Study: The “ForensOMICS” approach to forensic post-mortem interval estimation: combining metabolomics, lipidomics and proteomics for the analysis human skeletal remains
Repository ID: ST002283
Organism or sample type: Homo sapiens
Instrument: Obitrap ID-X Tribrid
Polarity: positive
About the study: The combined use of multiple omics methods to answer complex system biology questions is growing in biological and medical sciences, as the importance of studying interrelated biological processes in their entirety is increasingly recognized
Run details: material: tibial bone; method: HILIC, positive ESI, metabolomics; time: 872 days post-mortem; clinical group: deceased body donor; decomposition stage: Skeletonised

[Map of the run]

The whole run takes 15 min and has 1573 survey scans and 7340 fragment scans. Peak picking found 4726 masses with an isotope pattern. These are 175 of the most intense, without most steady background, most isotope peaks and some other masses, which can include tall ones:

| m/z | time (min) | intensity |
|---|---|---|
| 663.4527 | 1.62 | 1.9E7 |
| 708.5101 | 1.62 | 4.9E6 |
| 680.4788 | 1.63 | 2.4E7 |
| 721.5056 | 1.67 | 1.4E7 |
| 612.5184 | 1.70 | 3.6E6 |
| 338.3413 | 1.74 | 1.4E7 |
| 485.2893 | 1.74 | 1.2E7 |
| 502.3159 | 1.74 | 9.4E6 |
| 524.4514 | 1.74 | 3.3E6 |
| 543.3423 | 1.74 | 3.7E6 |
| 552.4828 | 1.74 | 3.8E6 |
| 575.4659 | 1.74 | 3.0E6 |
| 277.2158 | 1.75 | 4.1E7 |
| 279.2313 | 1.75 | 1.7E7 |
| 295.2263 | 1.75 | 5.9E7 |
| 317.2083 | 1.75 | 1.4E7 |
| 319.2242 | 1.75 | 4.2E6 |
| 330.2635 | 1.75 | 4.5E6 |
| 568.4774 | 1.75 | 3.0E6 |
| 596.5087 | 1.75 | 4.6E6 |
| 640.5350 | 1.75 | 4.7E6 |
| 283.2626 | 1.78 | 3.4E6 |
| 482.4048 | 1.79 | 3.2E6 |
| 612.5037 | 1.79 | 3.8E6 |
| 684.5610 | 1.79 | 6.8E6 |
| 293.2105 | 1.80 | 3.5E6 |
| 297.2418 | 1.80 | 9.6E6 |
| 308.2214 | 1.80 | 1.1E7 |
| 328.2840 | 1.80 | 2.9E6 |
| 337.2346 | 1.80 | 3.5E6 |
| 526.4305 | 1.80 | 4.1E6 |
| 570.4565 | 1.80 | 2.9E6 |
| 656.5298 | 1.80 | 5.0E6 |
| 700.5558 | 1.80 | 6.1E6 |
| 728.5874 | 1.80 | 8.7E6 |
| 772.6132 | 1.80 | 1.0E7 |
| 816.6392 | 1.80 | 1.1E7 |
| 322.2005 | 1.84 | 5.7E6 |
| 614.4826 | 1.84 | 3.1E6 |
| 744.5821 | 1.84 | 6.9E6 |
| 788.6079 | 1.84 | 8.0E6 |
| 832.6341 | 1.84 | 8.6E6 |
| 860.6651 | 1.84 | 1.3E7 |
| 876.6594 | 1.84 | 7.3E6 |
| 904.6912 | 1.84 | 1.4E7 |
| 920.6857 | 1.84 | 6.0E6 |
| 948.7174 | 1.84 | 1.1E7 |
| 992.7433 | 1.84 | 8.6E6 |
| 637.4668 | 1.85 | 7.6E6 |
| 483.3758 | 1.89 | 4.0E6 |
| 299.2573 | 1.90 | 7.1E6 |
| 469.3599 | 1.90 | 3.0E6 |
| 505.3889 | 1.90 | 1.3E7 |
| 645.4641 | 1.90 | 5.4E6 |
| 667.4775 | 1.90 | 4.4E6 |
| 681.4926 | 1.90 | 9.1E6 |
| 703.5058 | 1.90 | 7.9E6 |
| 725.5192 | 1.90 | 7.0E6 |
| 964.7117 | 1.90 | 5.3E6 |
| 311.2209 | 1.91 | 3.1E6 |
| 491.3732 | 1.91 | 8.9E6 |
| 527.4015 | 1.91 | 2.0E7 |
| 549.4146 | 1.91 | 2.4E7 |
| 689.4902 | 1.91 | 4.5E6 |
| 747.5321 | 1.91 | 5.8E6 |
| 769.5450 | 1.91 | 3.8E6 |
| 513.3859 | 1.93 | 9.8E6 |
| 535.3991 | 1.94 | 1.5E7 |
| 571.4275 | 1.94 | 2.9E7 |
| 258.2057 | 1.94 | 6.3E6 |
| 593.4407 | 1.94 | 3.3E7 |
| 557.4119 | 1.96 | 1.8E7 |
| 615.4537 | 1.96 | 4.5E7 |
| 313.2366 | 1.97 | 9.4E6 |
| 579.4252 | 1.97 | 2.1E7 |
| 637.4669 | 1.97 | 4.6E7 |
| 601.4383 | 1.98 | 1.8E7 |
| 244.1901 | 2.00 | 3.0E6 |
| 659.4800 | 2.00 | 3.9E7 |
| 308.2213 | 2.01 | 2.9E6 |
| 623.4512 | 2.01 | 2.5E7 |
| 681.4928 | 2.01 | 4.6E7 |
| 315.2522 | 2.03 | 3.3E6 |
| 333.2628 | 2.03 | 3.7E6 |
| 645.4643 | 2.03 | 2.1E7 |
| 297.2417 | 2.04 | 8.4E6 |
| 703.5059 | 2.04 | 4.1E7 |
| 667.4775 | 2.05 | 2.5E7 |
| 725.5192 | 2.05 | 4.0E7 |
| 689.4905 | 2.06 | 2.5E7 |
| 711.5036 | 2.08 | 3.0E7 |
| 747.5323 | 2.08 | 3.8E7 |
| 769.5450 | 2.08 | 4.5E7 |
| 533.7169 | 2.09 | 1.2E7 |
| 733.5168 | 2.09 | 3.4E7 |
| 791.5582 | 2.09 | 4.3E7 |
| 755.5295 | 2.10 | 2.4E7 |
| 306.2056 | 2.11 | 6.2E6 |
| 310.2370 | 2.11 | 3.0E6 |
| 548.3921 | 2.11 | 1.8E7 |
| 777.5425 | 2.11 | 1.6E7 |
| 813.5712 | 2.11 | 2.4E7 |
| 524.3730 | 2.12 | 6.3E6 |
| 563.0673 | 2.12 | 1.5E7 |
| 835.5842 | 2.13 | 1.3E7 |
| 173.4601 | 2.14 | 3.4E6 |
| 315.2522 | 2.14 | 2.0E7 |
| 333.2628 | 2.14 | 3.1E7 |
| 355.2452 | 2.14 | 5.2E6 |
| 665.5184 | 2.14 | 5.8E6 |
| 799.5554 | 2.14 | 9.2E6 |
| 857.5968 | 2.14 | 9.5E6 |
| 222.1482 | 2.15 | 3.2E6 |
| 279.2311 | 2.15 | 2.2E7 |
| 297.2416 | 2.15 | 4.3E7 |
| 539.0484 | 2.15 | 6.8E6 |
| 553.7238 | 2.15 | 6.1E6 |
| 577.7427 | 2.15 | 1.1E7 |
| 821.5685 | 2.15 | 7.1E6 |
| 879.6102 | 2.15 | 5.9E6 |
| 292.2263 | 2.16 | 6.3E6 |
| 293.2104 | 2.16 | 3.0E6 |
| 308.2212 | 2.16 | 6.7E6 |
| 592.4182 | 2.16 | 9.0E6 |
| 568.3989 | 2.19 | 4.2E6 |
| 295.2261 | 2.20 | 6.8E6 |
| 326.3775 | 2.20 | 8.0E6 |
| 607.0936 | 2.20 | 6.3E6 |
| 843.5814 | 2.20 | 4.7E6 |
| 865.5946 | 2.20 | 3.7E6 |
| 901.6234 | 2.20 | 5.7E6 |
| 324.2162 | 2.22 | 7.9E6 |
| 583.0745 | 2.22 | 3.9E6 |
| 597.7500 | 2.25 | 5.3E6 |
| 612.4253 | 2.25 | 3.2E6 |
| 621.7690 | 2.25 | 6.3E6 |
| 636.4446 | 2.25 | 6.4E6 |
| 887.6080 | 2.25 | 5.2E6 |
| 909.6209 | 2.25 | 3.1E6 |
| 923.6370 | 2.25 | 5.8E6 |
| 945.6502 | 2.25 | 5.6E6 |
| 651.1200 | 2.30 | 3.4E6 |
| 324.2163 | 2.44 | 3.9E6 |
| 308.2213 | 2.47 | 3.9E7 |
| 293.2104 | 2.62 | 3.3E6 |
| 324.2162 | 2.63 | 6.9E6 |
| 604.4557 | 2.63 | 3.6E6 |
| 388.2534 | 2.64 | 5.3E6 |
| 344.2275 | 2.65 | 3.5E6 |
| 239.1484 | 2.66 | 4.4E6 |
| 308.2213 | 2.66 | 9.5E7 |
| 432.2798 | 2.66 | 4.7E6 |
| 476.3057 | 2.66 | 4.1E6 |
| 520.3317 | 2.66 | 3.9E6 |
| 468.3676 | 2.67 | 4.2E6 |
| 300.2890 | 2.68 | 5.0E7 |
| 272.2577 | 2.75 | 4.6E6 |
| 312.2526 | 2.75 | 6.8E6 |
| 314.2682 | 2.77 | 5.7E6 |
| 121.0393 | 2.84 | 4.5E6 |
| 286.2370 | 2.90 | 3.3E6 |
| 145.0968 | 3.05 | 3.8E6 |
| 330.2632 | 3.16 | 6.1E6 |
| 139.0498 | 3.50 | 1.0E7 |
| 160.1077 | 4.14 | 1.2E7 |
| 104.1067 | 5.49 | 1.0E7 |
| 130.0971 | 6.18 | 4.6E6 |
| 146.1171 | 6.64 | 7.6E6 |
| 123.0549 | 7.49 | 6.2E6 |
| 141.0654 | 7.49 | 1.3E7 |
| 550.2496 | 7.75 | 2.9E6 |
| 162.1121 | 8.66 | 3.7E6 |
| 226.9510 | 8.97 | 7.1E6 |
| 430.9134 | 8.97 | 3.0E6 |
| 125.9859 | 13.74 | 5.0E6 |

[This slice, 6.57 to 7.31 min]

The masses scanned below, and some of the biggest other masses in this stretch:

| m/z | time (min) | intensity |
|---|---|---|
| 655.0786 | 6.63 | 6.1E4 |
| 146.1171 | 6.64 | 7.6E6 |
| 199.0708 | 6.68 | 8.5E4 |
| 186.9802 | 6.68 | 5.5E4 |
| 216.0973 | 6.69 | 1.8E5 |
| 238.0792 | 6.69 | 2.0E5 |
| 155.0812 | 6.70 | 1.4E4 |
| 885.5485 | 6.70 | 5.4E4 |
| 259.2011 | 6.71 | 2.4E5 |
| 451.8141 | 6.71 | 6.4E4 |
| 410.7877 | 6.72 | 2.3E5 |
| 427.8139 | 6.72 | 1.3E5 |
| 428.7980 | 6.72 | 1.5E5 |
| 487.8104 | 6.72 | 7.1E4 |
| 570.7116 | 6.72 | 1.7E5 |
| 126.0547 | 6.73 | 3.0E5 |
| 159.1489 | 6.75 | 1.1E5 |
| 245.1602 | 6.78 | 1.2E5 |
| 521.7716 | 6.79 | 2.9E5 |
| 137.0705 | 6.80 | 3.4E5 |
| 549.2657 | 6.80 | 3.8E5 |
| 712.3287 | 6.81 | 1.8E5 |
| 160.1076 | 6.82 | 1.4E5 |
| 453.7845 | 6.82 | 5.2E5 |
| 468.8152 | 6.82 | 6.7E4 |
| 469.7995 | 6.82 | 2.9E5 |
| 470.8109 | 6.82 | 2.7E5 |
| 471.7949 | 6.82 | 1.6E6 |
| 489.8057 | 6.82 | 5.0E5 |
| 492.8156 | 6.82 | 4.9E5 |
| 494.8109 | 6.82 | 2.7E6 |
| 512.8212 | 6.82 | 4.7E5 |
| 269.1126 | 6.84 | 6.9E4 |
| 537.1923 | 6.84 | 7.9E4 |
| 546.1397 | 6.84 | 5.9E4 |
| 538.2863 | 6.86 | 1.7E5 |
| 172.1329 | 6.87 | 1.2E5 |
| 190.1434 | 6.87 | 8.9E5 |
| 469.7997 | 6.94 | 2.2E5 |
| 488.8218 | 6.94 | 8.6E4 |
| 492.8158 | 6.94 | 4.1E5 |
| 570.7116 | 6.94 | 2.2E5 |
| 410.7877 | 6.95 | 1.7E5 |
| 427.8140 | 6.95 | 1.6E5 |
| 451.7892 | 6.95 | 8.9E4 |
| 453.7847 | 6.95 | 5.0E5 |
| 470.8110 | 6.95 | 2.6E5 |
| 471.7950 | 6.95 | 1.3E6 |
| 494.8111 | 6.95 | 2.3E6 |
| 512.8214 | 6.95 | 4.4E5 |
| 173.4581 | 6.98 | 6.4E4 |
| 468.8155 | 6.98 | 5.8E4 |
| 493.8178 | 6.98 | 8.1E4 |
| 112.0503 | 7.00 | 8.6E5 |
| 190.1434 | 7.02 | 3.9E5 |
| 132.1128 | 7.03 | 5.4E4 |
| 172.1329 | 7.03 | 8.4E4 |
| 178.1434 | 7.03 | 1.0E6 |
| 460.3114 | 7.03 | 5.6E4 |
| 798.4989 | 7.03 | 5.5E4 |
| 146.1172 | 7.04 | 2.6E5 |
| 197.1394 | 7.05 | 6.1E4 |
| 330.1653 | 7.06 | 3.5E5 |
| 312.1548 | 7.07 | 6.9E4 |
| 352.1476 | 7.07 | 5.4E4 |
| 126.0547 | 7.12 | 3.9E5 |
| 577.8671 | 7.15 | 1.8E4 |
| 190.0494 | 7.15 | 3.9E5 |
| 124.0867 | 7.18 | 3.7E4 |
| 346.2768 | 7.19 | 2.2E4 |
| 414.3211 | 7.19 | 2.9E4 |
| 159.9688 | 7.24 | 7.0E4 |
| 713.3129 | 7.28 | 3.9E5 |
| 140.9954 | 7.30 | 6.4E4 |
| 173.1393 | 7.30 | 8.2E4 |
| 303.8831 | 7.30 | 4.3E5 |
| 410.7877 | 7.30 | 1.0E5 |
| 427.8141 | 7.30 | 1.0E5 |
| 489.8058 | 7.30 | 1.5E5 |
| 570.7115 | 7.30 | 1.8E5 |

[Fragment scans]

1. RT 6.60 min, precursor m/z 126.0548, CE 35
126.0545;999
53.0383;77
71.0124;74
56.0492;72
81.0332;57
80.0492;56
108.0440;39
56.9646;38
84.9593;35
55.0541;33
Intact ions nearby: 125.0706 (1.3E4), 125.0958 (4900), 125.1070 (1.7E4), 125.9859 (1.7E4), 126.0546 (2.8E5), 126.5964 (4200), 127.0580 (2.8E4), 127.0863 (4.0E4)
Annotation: Ion C6H8NO2+, likely [M+H]+ of C6H7NO2; structure open. Confidence 0.98.
Fragment ions: m/z 126.0545 precursor | m/z 108.0440 C6H6NO+ (loss of H2O) | m/z 81.0332 C5H5O+ (loss of CH3NO) | m/z 80.0492 C5H6N+ (loss of CH2O2) | m/z 71.0124 C3H3O2+ (loss of C3H5N) | m/z 56.0492 C3H6N+ (loss of C3H2O2) | m/z 55.0541 C4H7+ (loss of C2HNO2) | m/z 53.0383 C4H5+ (loss of C2H3NO2)
Possible structures for C6H7NO2 [M+H]+ (probability): 2-methyl-4H-1,4-oxazepin-5-one, CC1=CNC(=O)C=CO1: 6% | Cc1occc(=O)c1N (in silico): 4% | Cc1c(N)occc1=O (in silico): 3% | not listed: 87%

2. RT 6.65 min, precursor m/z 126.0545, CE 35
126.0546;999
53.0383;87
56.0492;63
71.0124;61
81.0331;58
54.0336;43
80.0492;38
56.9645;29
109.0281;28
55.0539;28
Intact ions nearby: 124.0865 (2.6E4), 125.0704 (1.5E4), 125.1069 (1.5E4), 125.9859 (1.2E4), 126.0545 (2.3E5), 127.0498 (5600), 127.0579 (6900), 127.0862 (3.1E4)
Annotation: Ion C6H8NO2+, likely [M+H]+ of C6H7NO2; structure open. Confidence 0.97.
Fragment ions: m/z 126.0546 precursor | m/z 109.0281 C6H5O2+ (loss of NH3) | m/z 81.0331 C5H5O+ (loss of CH3NO) | m/z 80.0492 C5H6N+ (loss of CH2O2) | m/z 71.0124 C3H3O2+ (loss of C3H5N) | m/z 56.0492 C3H6N+ (loss of C3H2O2) | m/z 55.0539 C4H7+ (loss of C2HNO2) | m/z 54.0336 C3H4N+ (loss of C3H4O2) | m/z 53.0383 C4H5+ (loss of C2H3NO2)
Possible structures for C6H7NO2 [M+H]+ (probability): 2-methyl-4H-1,4-oxazepin-5-one, CC1=CNC(=O)C=CO1: 6% | Cc1occc(=O)c1N (in silico): 4% | Cc1c(N)occc1=O (in silico): 3% | not listed: 87%

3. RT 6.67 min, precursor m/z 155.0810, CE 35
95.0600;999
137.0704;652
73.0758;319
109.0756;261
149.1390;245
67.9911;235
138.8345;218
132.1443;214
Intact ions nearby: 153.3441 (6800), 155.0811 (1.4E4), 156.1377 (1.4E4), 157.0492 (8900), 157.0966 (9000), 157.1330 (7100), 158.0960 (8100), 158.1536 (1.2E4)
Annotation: Ion C7H11N2O2+, likely [M+H]+ of C7H10N2O2; structure open. Confidence 0.94.
Fragment ions: m/z 137.0704 C7H9N2O+ (loss of H2O) | m/z 109.0756 C6H9N2+ (loss of CH2O2) | m/z 95.0600 C5H7N2+ (loss of C2H4O2) | m/z 73.0758 C3H9N2+ (loss of C4H2O2)

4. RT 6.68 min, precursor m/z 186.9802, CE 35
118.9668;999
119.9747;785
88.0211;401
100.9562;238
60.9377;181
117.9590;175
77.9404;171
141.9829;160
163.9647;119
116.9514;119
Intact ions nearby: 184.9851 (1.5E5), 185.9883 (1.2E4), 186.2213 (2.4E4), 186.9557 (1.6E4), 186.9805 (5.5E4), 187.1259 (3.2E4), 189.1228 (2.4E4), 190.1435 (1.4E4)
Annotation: Reads as inorganic or metal-containing ion. Confidence 0.80.

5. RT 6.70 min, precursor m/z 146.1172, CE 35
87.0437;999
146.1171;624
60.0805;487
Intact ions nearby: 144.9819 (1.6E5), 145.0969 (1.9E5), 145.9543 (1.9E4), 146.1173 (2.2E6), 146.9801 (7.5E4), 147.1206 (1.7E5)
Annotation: Ion formula C7H16NO2+; adduct and structure open. Confidence 1.00.
Fragment ions: m/z 146.1171 precursor | m/z 87.0437 C4H7O2+ (loss of C3H9N) | m/z 60.0805 C3H10N+ (loss of C4H6O2)

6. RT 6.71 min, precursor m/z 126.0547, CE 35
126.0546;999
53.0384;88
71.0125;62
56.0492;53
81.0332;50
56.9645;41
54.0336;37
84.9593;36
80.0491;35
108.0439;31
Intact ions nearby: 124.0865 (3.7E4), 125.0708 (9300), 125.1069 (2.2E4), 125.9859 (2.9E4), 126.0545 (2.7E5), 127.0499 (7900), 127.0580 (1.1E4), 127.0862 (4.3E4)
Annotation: Ion C6H8NO2+, likely [M+H]+ of C6H7NO2; structure open. Confidence 0.97.
Fragment ions: m/z 126.0546 precursor | m/z 108.0439 C6H6NO+ (loss of H2O) | m/z 81.0332 C5H5O+ (loss of CH3NO) | m/z 80.0491 C5H6N+ (loss of CH2O2) | m/z 71.0125 C3H3O2+ (loss of C3H5N) | m/z 56.0492 C3H6N+ (loss of C3H2O2) | m/z 54.0336 C3H4N+ (loss of C3H4O2) | m/z 53.0384 C4H5+ (loss of C2H3NO2)
Possible structures for C6H7NO2 [M+H]+ (probability): 2-methyl-4H-1,4-oxazepin-5-one, CC1=CNC(=O)C=CO1: 6% | Cc1occc(=O)c1N (in silico): 4% | Cc1c(N)occc1=O (in silico): 3% | not listed: 87%

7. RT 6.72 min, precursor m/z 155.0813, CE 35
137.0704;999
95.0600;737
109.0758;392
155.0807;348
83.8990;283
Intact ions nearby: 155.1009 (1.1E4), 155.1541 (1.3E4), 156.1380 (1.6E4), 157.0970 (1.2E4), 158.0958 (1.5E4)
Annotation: Ion C7H11N2O2+, likely [M+H]+ of C7H10N2O2; structure open. Confidence 0.93.
Fragment ions: m/z 155.0807 precursor | m/z 137.0704 C7H9N2O+ (loss of H2O) | m/z 109.0758 C6H9N2+ (loss of CH2O2) | m/z 95.0600 C5H7N2+ (loss of C2H4O2)
Possible structures for C7H10N2O2 [M+H]+ (probability): 3-(1H-imidazol-4-yl)-2-methylpropanoic acid, CC(Cc1c[nH]cn1)C(=O)O: 28% | 3-(1-methylimidazol-2-yl)propanoic acid, Cn1ccnc1CCC(=O)O: 4% | not listed: 68%

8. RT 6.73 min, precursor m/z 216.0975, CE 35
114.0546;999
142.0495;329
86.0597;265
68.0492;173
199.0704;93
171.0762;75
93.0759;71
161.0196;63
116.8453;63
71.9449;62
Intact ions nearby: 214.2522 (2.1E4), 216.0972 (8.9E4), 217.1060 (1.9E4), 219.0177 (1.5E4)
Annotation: Ion C8H14N3O4+, likely [M+H]+ of C8H13N3O4; structure open. Confidence 0.98. Likely class: Carboxylic acids and derivatives.
Fragment ions: m/z 199.0704 C8H11N2O4+ (loss of NH3) | m/z 171.0762 C7H11N2O3+ (loss of CH3NO) | m/z 142.0495 C6H8NO3+ (loss of C2H6N2O) | m/z 114.0546 C5H8NO2+ (loss of C3H6N2O2) | m/z 86.0597 C4H8NO+ (loss of C4H6N2O3) | m/z 68.0492 C4H6N+ (loss of C4H8N2O4)
Possible structures for C8H13N3O4 [M+H]+ (probability): NC(=O)CNC(=O)C1CC(O)CN1C=O (in silico): 12% | NC(=O)CNC(=O)CN1CC(O)CC1=O: 4% | not listed: 84%

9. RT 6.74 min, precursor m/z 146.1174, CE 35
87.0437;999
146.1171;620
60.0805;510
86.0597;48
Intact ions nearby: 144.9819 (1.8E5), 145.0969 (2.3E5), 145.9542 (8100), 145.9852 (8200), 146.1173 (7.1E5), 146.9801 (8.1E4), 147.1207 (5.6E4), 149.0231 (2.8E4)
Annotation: Ion formula C7H16NO2+; adduct and structure open. Confidence 1.00.
Fragment ions: m/z 146.1171 precursor | m/z 87.0437 C4H7O2+ (loss of C3H9N) | m/z 86.0597 C4H8NO+ (loss of C3H8O) | m/z 60.0805 C3H10N+ (loss of C4H6O2)

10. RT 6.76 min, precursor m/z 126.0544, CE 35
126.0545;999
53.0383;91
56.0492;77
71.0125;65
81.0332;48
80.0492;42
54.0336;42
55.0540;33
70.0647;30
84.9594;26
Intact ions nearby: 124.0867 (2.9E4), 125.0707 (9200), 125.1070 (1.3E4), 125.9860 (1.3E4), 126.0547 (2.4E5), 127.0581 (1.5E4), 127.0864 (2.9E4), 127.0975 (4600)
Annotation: Ion C6H8NO2+, likely [M+H]+ of C6H7NO2; structure open. Confidence 0.97.
Fragment ions: m/z 126.0545 precursor | m/z 81.0332 C5H5O+ (loss of CH3NO) | m/z 80.0492 C5H6N+ (loss of CH2O2) | m/z 71.0125 C3H3O2+ (loss of C3H5N) | m/z 70.0647 C4H8N+ (loss of C2O2) | m/z 56.0492 C3H6N+ (loss of C3H2O2) | m/z 55.0540 C4H7+ (loss of C2HNO2) | m/z 54.0336 C3H4N+ (loss of C3H4O2) | m/z 53.0383 C4H5+ (loss of C2H3NO2)
Possible structures for C6H7NO2 [M+H]+ (probability): 2-methyl-4H-1,4-oxazepin-5-one, CC1=CNC(=O)C=CO1: 6% | Cc1occc(=O)c1N (in silico): 4% | Cc1c(N)occc1=O (in silico): 3% | not listed: 87%

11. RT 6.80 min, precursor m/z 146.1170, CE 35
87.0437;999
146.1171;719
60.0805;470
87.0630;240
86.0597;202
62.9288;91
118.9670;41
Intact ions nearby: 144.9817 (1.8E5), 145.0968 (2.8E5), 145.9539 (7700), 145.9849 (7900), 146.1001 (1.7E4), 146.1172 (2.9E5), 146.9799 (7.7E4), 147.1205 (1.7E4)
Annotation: Ion formula C7H16NO2+; adduct and structure open. Confidence 1.00.
Fragment ions: m/z 146.1171 precursor | m/z 87.0437 C4H7O2+ (loss of C3H9N) | m/z 86.0597 C4H8NO+ (loss of C3H8O) | m/z 60.0805 C3H10N+ (loss of C4H6O2)

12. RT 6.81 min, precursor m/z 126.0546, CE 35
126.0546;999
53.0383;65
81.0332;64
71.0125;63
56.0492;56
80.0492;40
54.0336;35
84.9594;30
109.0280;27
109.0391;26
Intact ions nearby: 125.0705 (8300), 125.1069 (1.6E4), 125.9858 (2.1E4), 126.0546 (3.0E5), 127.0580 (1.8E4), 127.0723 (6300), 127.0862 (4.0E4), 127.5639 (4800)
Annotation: Ion C6H8NO2+, likely [M+H]+ of C6H7NO2; structure open. Confidence 0.97.
Fragment ions: m/z 126.0546 precursor | m/z 109.0280 C6H5O2+ (loss of NH3) | m/z 81.0332 C5H5O+ (loss of CH3NO) | m/z 80.0492 C5H6N+ (loss of CH2O2) | m/z 71.0125 C3H3O2+ (loss of C3H5N) | m/z 56.0492 C3H6N+ (loss of C3H2O2) | m/z 54.0336 C3H4N+ (loss of C3H4O2) | m/z 53.0383 C4H5+ (loss of C2H3NO2)
Possible structures for C6H7NO2 [M+H]+ (probability): 2-methyl-4H-1,4-oxazepin-5-one, CC1=CNC(=O)C=CO1: 6% | Cc1occc(=O)c1N (in silico): 4% | Cc1c(N)occc1=O (in silico): 3% | not listed: 87%

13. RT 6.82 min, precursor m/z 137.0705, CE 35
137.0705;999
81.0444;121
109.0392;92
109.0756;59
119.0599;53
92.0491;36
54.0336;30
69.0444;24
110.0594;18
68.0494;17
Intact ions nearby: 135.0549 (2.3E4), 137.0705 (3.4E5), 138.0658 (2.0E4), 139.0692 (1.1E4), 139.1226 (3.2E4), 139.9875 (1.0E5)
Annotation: Ion formula C7H9N2O+; adduct and structure open. Confidence 1.00.
Fragment ions: m/z 137.0705 precursor | m/z 119.0599 C7H7N2+ (loss of H2O) | m/z 110.0594 C6H8NO+ (loss of HCN) | m/z 109.0756 C6H9N2+ (loss of CO) | m/z 109.0392 C5H5N2O+ (loss of C2H4) | m/z 92.0491 C6H6N+ (loss of CH3NO) | m/z 81.0444 C4H5N2+ (loss of C3H4O) | m/z 69.0444 C3H5N2+ (loss of C4H4O) | m/z 68.0494 C4H6N+ (loss of C3H3NO) | m/z 54.0336 C3H4N+ (loss of C4H5NO)

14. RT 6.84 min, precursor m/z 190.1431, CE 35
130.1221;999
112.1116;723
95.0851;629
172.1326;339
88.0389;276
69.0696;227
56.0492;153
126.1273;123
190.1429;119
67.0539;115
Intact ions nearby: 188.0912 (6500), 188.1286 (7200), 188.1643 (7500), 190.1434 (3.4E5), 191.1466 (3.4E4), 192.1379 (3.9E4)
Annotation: Ion C9H20NO3+, likely [M+H]+ of C9H19NO3; structure open. Confidence 0.97.
Fragment ions: m/z 190.1429 precursor | m/z 172.1326 C9H18NO2+ (loss of H2O) | m/z 130.1221 C7H16NO+ (loss of C2H4O2) | m/z 126.1273 C8H16N+ (loss of CH2O2 + H2O) | m/z 112.1116 C7H14N+ (loss of C2H6O3) | m/z 95.0851 C7H11+ | m/z 88.0389 C3H6NO2+ (loss of C6H14O) | m/z 69.0696 C5H9+ (loss of C4H11NO3) | m/z 67.0539 C5H7+ | m/z 56.0492 C3H6N+ (loss of C6H14O3)
Possible structures for C9H19NO3 [M+H]+ (probability): CCCCCC(O)C(N)CC(=O)O (in silico): 19% | CCCCC(O)CC(N)CC(=O)O (in silico): 3% | not listed: 78%

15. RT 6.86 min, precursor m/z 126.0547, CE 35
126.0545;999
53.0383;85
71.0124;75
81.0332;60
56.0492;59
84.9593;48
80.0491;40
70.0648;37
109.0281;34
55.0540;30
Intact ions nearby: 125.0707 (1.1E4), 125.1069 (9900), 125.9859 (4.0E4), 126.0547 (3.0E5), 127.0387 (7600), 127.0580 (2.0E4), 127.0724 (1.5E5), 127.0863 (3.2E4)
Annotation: Ion C6H8NO2+, likely [M+H]+ of C6H7NO2; structure open. Confidence 0.97.
Fragment ions: m/z 126.0545 precursor | m/z 109.0281 C6H5O2+ (loss of NH3) | m/z 81.0332 C5H5O+ (loss of CH3NO) | m/z 80.0491 C5H6N+ (loss of CH2O2) | m/z 71.0124 C3H3O2+ (loss of C3H5N) | m/z 70.0648 C4H8N+ (loss of C2O2) | m/z 56.0492 C3H6N+ (loss of C3H2O2) | m/z 55.0540 C4H7+ (loss of C2HNO2) | m/z 53.0383 C4H5+ (loss of C2H3NO2)
Possible structures for C6H7NO2 [M+H]+ (probability): 2-methyl-4H-1,4-oxazepin-5-one, CC1=CNC(=O)C=CO1: 6% | Cc1occc(=O)c1N (in silico): 4% | Cc1c(N)occc1=O (in silico): 3% | not listed: 87%

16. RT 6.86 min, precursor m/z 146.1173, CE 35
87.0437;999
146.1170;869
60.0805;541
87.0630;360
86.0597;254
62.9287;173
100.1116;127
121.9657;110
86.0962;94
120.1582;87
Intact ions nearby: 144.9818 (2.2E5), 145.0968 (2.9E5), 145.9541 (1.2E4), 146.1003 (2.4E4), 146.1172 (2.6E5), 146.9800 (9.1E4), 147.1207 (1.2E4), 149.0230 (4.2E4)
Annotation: Ion formula C7H16NO2+; adduct and structure open. Confidence 1.00.
Fragment ions: m/z 146.1170 precursor | m/z 100.1116 C6H14N+ (loss of CH2O2) | m/z 87.0437 C4H7O2+ (loss of C3H9N) | m/z 86.0962 C5H12N+ (loss of C2H4O2) | m/z 86.0597 C4H8NO+ (loss of C3H8O) | m/z 60.0805 C3H10N+ (loss of C4H6O2)

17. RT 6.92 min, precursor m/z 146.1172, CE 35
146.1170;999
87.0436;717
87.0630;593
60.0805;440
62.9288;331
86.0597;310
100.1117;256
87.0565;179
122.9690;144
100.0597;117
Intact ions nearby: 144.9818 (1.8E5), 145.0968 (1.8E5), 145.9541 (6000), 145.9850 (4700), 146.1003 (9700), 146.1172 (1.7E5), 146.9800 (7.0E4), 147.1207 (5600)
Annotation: Ion formula C7H16NO2+; adduct and structure open. Confidence 1.00.
Fragment ions: m/z 146.1170 precursor | m/z 100.1117 C6H14N+ (loss of CH2O2) | m/z 87.0436 C4H7O2+ (loss of C3H9N) | m/z 86.0597 C4H8NO+ (loss of C3H8O) | m/z 60.0805 C3H10N+ (loss of C4H6O2)

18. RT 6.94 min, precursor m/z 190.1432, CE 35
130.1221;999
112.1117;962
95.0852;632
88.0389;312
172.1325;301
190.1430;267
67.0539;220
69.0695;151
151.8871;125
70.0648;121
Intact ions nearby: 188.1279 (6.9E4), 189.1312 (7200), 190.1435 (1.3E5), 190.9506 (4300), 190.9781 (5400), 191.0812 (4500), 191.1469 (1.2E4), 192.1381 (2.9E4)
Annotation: Ion C9H20NO3+, likely [M+H]+ of C9H19NO3; structure open. Confidence 0.96.
Fragment ions: m/z 190.1430 precursor | m/z 172.1325 C9H18NO2+ (loss of H2O) | m/z 130.1221 C7H16NO+ (loss of C2H4O2) | m/z 112.1117 C7H14N+ (loss of C2H6O3) | m/z 95.0852 C7H11+ | m/z 88.0389 C3H6NO2+ (loss of C6H14O) | m/z 70.0648 C4H8N+ (loss of C5H12O3) | m/z 69.0695 C5H9+ (loss of C4H11NO3) | m/z 67.0539 C5H7+
Possible structures for C9H19NO3 [M+H]+ (probability): CCCCCC(O)C(N)CC(=O)O (in silico): 19% | CCCCC(O)CC(N)CC(=O)O (in silico): 3% | not listed: 78%

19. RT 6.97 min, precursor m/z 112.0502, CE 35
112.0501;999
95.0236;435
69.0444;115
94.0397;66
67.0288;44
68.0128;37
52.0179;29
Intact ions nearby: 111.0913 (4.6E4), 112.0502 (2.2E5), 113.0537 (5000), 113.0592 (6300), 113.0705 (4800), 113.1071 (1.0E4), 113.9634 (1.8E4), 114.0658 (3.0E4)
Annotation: C4H5N3O, seen as [M+H]+. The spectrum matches Cytosine, n1ccc(N)[nH]c1=O (MSI level 2). Regioisomers cannot be ruled out by MS2.
Fragment ions: m/z 112.0501 precursor | m/z 95.0236 C4H3N2O+ (loss of NH3) | m/z 94.0397 C4H4N3+ (loss of H2O) | m/z 69.0444 C3H5N2+ (loss of HNCO) | m/z 68.0128 C3H2NO+ (loss of CH4N2) | m/z 67.0288 C3H3N2+ (loss of CH3NO)

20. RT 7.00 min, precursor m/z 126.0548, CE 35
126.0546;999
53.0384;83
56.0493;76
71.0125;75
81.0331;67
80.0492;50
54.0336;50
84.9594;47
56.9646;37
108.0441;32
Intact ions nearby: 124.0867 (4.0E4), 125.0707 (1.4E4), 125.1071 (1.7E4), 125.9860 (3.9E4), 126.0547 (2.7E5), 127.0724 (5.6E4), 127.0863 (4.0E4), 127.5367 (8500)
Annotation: Ion C6H8NO2+, likely [M+H]+ of C6H7NO2; structure open. Confidence 0.96.
Fragment ions: m/z 126.0546 precursor | m/z 108.0441 C6H6NO+ (loss of H2O) | m/z 81.0331 C5H5O+ (loss of CH3NO) | m/z 80.0492 C5H6N+ (loss of CH2O2) | m/z 71.0125 C3H3O2+ (loss of C3H5N) | m/z 56.0493 C3H6N+ (loss of C3H2O2) | m/z 54.0336 C3H4N+ (loss of C3H4O2) | m/z 53.0384 C4H5+ (loss of C2H3NO2)
Possible structures for C6H7NO2 [M+H]+ (probability): 2-methyl-4H-1,4-oxazepin-5-one, CC1=CNC(=O)C=CO1: 6% | Cc1occc(=O)c1N (in silico): 4% | Cc1c(N)occc1=O (in silico): 3% | not listed: 87%

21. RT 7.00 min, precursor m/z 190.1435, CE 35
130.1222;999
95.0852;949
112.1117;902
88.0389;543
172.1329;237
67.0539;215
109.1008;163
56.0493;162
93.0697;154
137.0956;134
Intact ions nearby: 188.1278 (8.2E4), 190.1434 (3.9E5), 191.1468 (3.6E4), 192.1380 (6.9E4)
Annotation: Ion formula C9H20NO3+; adduct and structure open. Confidence 1.00.
Fragment ions: m/z 172.1329 C9H18NO2+ (loss of H2O) | m/z 137.0956 C9H13O+ (loss of 2 H2O + NH3) | m/z 130.1222 C7H16NO+ (loss of C2H4O2) | m/z 112.1117 C7H14N+ (loss of C2H6O3) | m/z 109.1008 C8H13+ | m/z 95.0852 C7H11+ | m/z 93.0697 C7H9+ | m/z 88.0389 C3H6NO2+ (loss of C6H14O) | m/z 67.0539 C5H7+ | m/z 56.0493 C3H6N+ (loss of C6H14O3)

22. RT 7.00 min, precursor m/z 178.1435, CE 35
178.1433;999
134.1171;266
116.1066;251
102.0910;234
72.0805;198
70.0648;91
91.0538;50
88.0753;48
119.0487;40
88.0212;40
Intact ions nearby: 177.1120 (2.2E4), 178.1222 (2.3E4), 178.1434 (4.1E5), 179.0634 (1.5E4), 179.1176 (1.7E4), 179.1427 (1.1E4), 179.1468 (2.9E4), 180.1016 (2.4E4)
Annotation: Ion formula C8H20NO3+; adduct and structure open. Confidence 1.00.
Fragment ions: m/z 178.1433 precursor | m/z 134.1171 C6H16NO2+ (loss of C2H4O) | m/z 116.1066 C6H14NO+ (loss of C2H6O2) | m/z 102.0910 C5H12NO+ (loss of C3H8O2) | m/z 91.0538 C7H7+ | m/z 88.0753 C4H10NO+ (loss of C4H10O2) | m/z 72.0805 C4H10N+ (loss of C4H10O3) | m/z 70.0648 C4H8N+

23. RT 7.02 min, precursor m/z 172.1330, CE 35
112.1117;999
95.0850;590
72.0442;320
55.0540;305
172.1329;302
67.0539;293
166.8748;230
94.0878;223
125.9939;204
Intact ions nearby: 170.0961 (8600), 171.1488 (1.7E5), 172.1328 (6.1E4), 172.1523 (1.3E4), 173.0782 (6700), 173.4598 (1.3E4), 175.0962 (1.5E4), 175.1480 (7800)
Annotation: Ion formula C9H18NO2+; adduct and structure open. Confidence 1.00.
Fragment ions: m/z 172.1329 precursor | m/z 112.1117 C7H14N+ (loss of C2H4O2) | m/z 95.0850 C7H11+ (loss of C2H7NO2) | m/z 72.0442 C3H6NO+ (loss of C6H12O) | m/z 67.0539 C5H7+ (loss of C4H11NO2) | m/z 55.0540 C4H7+ (loss of C5H11NO2)

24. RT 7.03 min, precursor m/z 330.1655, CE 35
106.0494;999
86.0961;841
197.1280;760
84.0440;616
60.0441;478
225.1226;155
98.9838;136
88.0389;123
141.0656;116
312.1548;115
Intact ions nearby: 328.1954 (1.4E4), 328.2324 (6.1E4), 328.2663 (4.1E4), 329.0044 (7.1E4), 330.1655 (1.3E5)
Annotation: Ion formula C14H24N3O6+; adduct and structure open. Confidence 1.00. Likely class: Carboxylic acids and derivatives.
Fragment ions: m/z 312.1548 C14H22N3O5+ (loss of H2O) | m/z 225.1226 C11H17N2O3+ (loss of C3H7NO3) | m/z 197.1280 C10H17N2O2+ (loss of C4H7NO4) | m/z 141.0656 C6H9N2O2+ (loss of C8H15NO4) | m/z 106.0494 C3H8NO3+ | m/z 88.0389 C3H6NO2+ | m/z 86.0961 C5H12N+ | m/z 84.0440 C4H6NO+ | m/z 60.0441 C2H6NO+
Possible structures (probability): Glu-Leu-Ser, CC(C)CC(NC(=O)C(N)CCC(=O)O)C(=O)NC(CO)C(=O)O as [M+H-H2O]+: 12% | CC(C)CC(NC(=O)C1CCC(=O)N1)C(=O)NC(CO)C(=O)O as [M+H]+ (in silico): 7% | Glu-Ile-Ser, CCC(C)C(NC(=O)C(N)CCC(=O)O)C(=O)NC(CO)C(=O)O as [M+H-H2O]+: 4% | not listed: 77%

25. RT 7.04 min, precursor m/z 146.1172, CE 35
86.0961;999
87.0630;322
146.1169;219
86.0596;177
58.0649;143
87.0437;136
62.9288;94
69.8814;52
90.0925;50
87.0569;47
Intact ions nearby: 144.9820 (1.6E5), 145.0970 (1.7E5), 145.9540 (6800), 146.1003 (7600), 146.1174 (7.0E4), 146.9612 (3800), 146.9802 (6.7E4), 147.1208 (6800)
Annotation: Ion formula C7H16NO2+; adduct and structure open. Confidence 1.00. Likely class: Carboxylic acids and derivatives.
Fragment ions: m/z 146.1169 precursor | m/z 87.0437 C4H7O2+ (loss of C3H9N) | m/z 86.0961 C5H12N+ (loss of C2H4O2) | m/z 86.0596 C4H8NO+ (loss of C3H8O) | m/z 58.0649 C3H8N+ (loss of C4H8O2)

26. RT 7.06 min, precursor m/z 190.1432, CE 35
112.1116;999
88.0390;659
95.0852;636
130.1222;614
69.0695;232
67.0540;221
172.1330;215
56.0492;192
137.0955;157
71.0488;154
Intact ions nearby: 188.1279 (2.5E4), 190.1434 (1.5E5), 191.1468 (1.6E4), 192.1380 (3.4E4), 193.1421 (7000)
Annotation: Ion formula C9H20NO3+; adduct and structure open. Confidence 1.00.
Fragment ions: m/z 172.1330 C9H18NO2+ (loss of H2O) | m/z 137.0955 C9H13O+ (loss of 2 H2O + NH3) | m/z 130.1222 C7H16NO+ (loss of C2H4O2) | m/z 112.1116 C7H14N+ (loss of C2H6O3) | m/z 95.0852 C7H11+ | m/z 88.0390 C3H6NO2+ (loss of C6H14O) | m/z 71.0488 C4H7O+ (loss of C5H13NO2) | m/z 69.0695 C5H9+ (loss of C4H11NO3) | m/z 67.0540 C5H7+ | m/z 56.0492 C3H6N+ (loss of C6H14O3)

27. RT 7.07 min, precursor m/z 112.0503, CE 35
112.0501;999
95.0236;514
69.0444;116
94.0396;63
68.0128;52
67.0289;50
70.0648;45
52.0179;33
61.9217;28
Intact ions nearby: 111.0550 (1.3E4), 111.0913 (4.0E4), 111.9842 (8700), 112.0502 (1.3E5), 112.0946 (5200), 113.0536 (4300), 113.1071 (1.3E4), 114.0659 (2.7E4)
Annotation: Neutral formula C4H5N3O ([M+H]+); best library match Cytosine, SMILES c1cc(N)[nH]c(=O)n1.
Fragment ions: m/z 112.0501 precursor | m/z 95.0236 C4H3N2O+ (loss of NH3) | m/z 94.0396 C4H4N3+ (loss of H2O) | m/z 69.0444 C3H5N2+ (loss of HNCO) | m/z 68.0128 C3H2NO+ (loss of CH4N2) | m/z 67.0289 C3H3N2+ (loss of CH3NO) | m/z 52.0179 C3H2N+ (loss of CH4N2O)

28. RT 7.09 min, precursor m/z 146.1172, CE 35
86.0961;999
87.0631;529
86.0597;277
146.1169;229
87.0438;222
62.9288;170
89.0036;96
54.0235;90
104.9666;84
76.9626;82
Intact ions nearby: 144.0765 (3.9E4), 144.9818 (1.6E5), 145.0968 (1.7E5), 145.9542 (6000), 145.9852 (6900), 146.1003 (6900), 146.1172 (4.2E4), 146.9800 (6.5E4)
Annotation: Ion formula C7H16NO2+; adduct and structure open. Confidence 1.00. Likely class: Carboxylic acids and derivatives.
Fragment ions: m/z 146.1169 precursor | m/z 87.0438 C4H7O2+ (loss of C3H9N) | m/z 86.0961 C5H12N+ (loss of C2H4O2) | m/z 86.0597 C4H8NO+ (loss of C3H8O)

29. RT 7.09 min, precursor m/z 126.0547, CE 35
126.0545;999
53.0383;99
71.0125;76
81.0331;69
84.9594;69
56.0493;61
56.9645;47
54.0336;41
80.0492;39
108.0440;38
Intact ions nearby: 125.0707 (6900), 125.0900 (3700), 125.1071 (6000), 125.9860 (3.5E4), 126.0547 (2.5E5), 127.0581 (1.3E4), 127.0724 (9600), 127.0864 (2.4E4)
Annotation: Ion C6H8NO2+, likely [M+H]+ of C6H7NO2; structure open. Confidence 0.76.
Fragment ions: m/z 126.0545 precursor | m/z 108.0440 C6H6NO+ (loss of H2O) | m/z 81.0331 C5H5O+ (loss of CH3NO) | m/z 80.0492 C5H6N+ (loss of CH2O2) | m/z 71.0125 C3H3O2+ (loss of C3H5N) | m/z 56.0493 C3H6N+ (loss of C3H2O2) | m/z 54.0336 C3H4N+ (loss of C3H4O2) | m/z 53.0383 C4H5+ (loss of C2H3NO2)
Possible structures for C6H7NO2 [M+H]+ (probability): 2-methyl-4H-1,4-oxazepin-5-one, CC1=CNC(=O)C=CO1: 5% | 5-hydroxy-2-methyl-3H-pyridin-4-one, CC1=NC=C(O)C(=O)C1: 4% | 5-hydroxy-6-methyl-3H-pyridin-4-one, CC1=C(O)C(=O)CC=N1: 3% | not listed: 88%

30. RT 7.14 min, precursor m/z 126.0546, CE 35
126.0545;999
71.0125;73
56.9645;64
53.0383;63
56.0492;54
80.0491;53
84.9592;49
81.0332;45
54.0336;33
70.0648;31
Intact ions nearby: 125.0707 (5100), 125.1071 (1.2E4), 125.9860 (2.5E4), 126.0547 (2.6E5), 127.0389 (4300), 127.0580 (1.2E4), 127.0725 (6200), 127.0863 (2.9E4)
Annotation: Ion C6H8NO2+, likely [M+H]+ of C6H7NO2; structure open. Confidence 0.96.
Fragment ions: m/z 126.0545 precursor | m/z 81.0332 C5H5O+ (loss of CH3NO) | m/z 80.0491 C5H6N+ (loss of CH2O2) | m/z 71.0125 C3H3O2+ (loss of C3H5N) | m/z 70.0648 C4H8N+ (loss of C2O2) | m/z 56.0492 C3H6N+ (loss of C3H2O2) | m/z 54.0336 C3H4N+ (loss of C3H4O2) | m/z 53.0383 C4H5+ (loss of C2H3NO2)
Possible structures for C6H7NO2 [M+H]+ (probability): 2-methyl-4H-1,4-oxazepin-5-one, CC1=CNC(=O)C=CO1: 6% | Cc1occc(=O)c1N (in silico): 4% | Cc1c(N)occc1=O (in silico): 3% | not listed: 87%

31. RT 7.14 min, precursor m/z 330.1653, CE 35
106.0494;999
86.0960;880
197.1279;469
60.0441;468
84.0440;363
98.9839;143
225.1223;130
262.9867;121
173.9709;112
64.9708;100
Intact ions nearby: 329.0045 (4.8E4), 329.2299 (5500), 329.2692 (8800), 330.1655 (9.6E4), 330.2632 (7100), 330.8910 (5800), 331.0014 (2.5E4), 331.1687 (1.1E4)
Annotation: Ion formula C14H24N3O6+; adduct and structure open. Confidence 1.00.
Fragment ions: m/z 225.1223 C11H17N2O3+ (loss of C3H7NO3) | m/z 197.1279 C10H17N2O2+ (loss of C4H7NO4) | m/z 106.0494 C3H8NO3+ | m/z 86.0960 C5H12N+ | m/z 84.0440 C4H6NO+ | m/z 60.0441 C2H6NO+

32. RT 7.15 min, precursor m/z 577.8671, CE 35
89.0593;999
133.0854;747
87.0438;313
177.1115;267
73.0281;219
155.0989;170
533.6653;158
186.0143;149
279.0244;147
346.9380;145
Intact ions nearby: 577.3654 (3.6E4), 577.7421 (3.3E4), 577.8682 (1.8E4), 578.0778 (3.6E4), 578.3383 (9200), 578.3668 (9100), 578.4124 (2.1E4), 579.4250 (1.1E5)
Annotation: Unknown. The spectrum may be mixed.

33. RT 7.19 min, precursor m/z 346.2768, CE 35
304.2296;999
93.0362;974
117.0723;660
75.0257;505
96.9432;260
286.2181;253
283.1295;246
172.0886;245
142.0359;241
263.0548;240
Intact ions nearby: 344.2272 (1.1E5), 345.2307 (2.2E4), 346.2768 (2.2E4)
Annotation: Formula candidates: C19H40NO2S+, score 0.10. Neutral losses: C3H6 to 304.2296.

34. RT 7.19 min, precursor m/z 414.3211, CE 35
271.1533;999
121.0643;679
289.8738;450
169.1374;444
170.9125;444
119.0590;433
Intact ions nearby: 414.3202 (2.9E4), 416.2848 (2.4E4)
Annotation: Ion formula probably C23H44NO5+. This scan alone may not settle the call.

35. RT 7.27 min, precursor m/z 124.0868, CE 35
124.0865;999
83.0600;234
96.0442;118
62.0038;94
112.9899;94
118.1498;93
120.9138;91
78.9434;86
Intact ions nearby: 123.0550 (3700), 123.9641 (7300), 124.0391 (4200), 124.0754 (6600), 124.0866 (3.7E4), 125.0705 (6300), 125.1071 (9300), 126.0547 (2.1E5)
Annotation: Ion formula probably C6H10N3+.

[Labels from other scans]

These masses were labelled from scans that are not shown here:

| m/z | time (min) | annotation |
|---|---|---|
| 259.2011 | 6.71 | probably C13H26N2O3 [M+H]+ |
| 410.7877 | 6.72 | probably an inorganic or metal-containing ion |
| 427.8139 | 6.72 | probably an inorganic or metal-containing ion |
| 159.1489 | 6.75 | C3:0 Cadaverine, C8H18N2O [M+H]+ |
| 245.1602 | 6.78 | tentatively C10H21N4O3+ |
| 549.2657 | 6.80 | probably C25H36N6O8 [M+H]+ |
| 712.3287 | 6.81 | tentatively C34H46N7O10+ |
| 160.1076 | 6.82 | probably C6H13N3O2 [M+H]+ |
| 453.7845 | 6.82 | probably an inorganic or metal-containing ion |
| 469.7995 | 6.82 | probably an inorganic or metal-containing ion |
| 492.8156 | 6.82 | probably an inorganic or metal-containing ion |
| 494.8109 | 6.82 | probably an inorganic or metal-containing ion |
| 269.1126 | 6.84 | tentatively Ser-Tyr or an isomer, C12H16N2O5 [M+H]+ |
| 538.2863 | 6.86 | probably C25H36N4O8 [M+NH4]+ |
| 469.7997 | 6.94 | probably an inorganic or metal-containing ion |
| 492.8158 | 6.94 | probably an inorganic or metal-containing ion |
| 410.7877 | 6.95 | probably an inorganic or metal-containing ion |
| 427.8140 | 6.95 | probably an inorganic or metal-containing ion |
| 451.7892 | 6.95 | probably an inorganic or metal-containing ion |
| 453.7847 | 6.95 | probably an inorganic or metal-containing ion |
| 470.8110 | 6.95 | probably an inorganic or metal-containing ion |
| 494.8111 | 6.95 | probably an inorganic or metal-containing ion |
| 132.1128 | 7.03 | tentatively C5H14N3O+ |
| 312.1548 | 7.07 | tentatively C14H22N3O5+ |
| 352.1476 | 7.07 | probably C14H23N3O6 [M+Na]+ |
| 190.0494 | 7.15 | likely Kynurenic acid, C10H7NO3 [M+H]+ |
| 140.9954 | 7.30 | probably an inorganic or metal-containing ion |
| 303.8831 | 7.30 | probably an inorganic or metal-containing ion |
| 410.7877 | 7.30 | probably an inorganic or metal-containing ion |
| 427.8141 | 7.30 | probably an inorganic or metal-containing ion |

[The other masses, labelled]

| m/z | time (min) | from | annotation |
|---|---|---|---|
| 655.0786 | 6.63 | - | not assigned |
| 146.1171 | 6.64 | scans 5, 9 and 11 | C7H16NO2+ |
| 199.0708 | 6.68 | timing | probably [M+H-NH3]+ of the molecule that gives 216.0973 (C8H13N3O4) |
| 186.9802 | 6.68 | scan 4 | probably an inorganic or metal-containing ion |
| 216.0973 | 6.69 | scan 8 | probably C8H13N3O4 [M+H]+ |
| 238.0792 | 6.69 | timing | probably [M+Na]+ of the molecule that gives 216.0973 (C8H13N3O4) |
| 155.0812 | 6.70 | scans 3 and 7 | probably C7H10N2O2 [M+H]+ |
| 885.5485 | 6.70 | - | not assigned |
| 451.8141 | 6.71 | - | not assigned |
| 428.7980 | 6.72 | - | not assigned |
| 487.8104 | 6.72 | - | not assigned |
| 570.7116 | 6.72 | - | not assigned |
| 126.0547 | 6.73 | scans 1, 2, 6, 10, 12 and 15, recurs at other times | probably C6H7NO2 [M+H]+ (perhaps background, or a peak's tail) |
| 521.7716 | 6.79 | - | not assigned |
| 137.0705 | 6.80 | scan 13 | C7H9N2O+ |
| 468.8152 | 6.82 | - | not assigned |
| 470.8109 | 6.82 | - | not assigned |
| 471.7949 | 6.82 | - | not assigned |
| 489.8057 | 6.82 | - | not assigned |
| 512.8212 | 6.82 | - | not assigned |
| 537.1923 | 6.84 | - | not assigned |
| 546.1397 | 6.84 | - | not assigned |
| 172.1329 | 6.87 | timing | probably [M+H-H2O]+ of the molecule that gives 190.1434 (C9H19NO3) |
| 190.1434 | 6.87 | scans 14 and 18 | probably C9H19NO3 [M+H]+ |
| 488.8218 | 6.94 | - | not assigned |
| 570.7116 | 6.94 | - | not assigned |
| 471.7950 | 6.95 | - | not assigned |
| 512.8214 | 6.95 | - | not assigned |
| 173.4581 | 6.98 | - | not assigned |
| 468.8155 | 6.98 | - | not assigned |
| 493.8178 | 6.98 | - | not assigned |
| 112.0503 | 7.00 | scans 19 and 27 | putatively Cytosine, C4H5N3O [M+H]+ |
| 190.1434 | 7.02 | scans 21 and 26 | C9H20NO3+ |
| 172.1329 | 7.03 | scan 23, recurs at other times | C9H18NO2+ (perhaps background, or a peak's tail) |
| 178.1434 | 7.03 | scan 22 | C8H20NO3+ |
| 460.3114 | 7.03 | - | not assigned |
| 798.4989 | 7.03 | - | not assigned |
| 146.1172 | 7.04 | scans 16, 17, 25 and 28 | C7H16NO2+ |
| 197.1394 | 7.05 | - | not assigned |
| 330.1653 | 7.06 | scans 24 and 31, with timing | probably [M+H]+ of the molecule that gives 352.1476 (C14H23N3O6) |
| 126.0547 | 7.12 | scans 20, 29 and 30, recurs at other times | probably C6H7NO2 [M+H]+ (perhaps background, or a peak's tail) |
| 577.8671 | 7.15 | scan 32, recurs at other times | not assigned (perhaps background, or a peak's tail) |
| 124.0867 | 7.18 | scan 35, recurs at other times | tentatively C6H10N3+ (perhaps background, or a peak's tail) |
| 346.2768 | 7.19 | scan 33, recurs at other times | not assigned (perhaps background, or a peak's tail) |
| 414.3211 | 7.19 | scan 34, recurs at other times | tentatively C23H44NO5+ (perhaps background, or a peak's tail) |
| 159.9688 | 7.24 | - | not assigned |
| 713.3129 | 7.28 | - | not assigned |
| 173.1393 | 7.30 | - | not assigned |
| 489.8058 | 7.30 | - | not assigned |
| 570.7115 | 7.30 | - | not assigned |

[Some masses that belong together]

- At 6.69 min, 3 masses probably come from one molecule, C8H13N3O4: 216.0973 [M+H]+, 238.0792 [M+Na]+ and 199.0708 [M+H-NH3]+.
- At 6.87 min, 2 masses probably come from one molecule, C9H19NO3: 190.1434 [M+H]+ and 172.1329 [M+H-H2O]+.
- At 7.07 min, 2 masses probably come from one molecule, C14H23N3O6: 352.1476 [M+Na]+ and 330.1653 [M+H]+.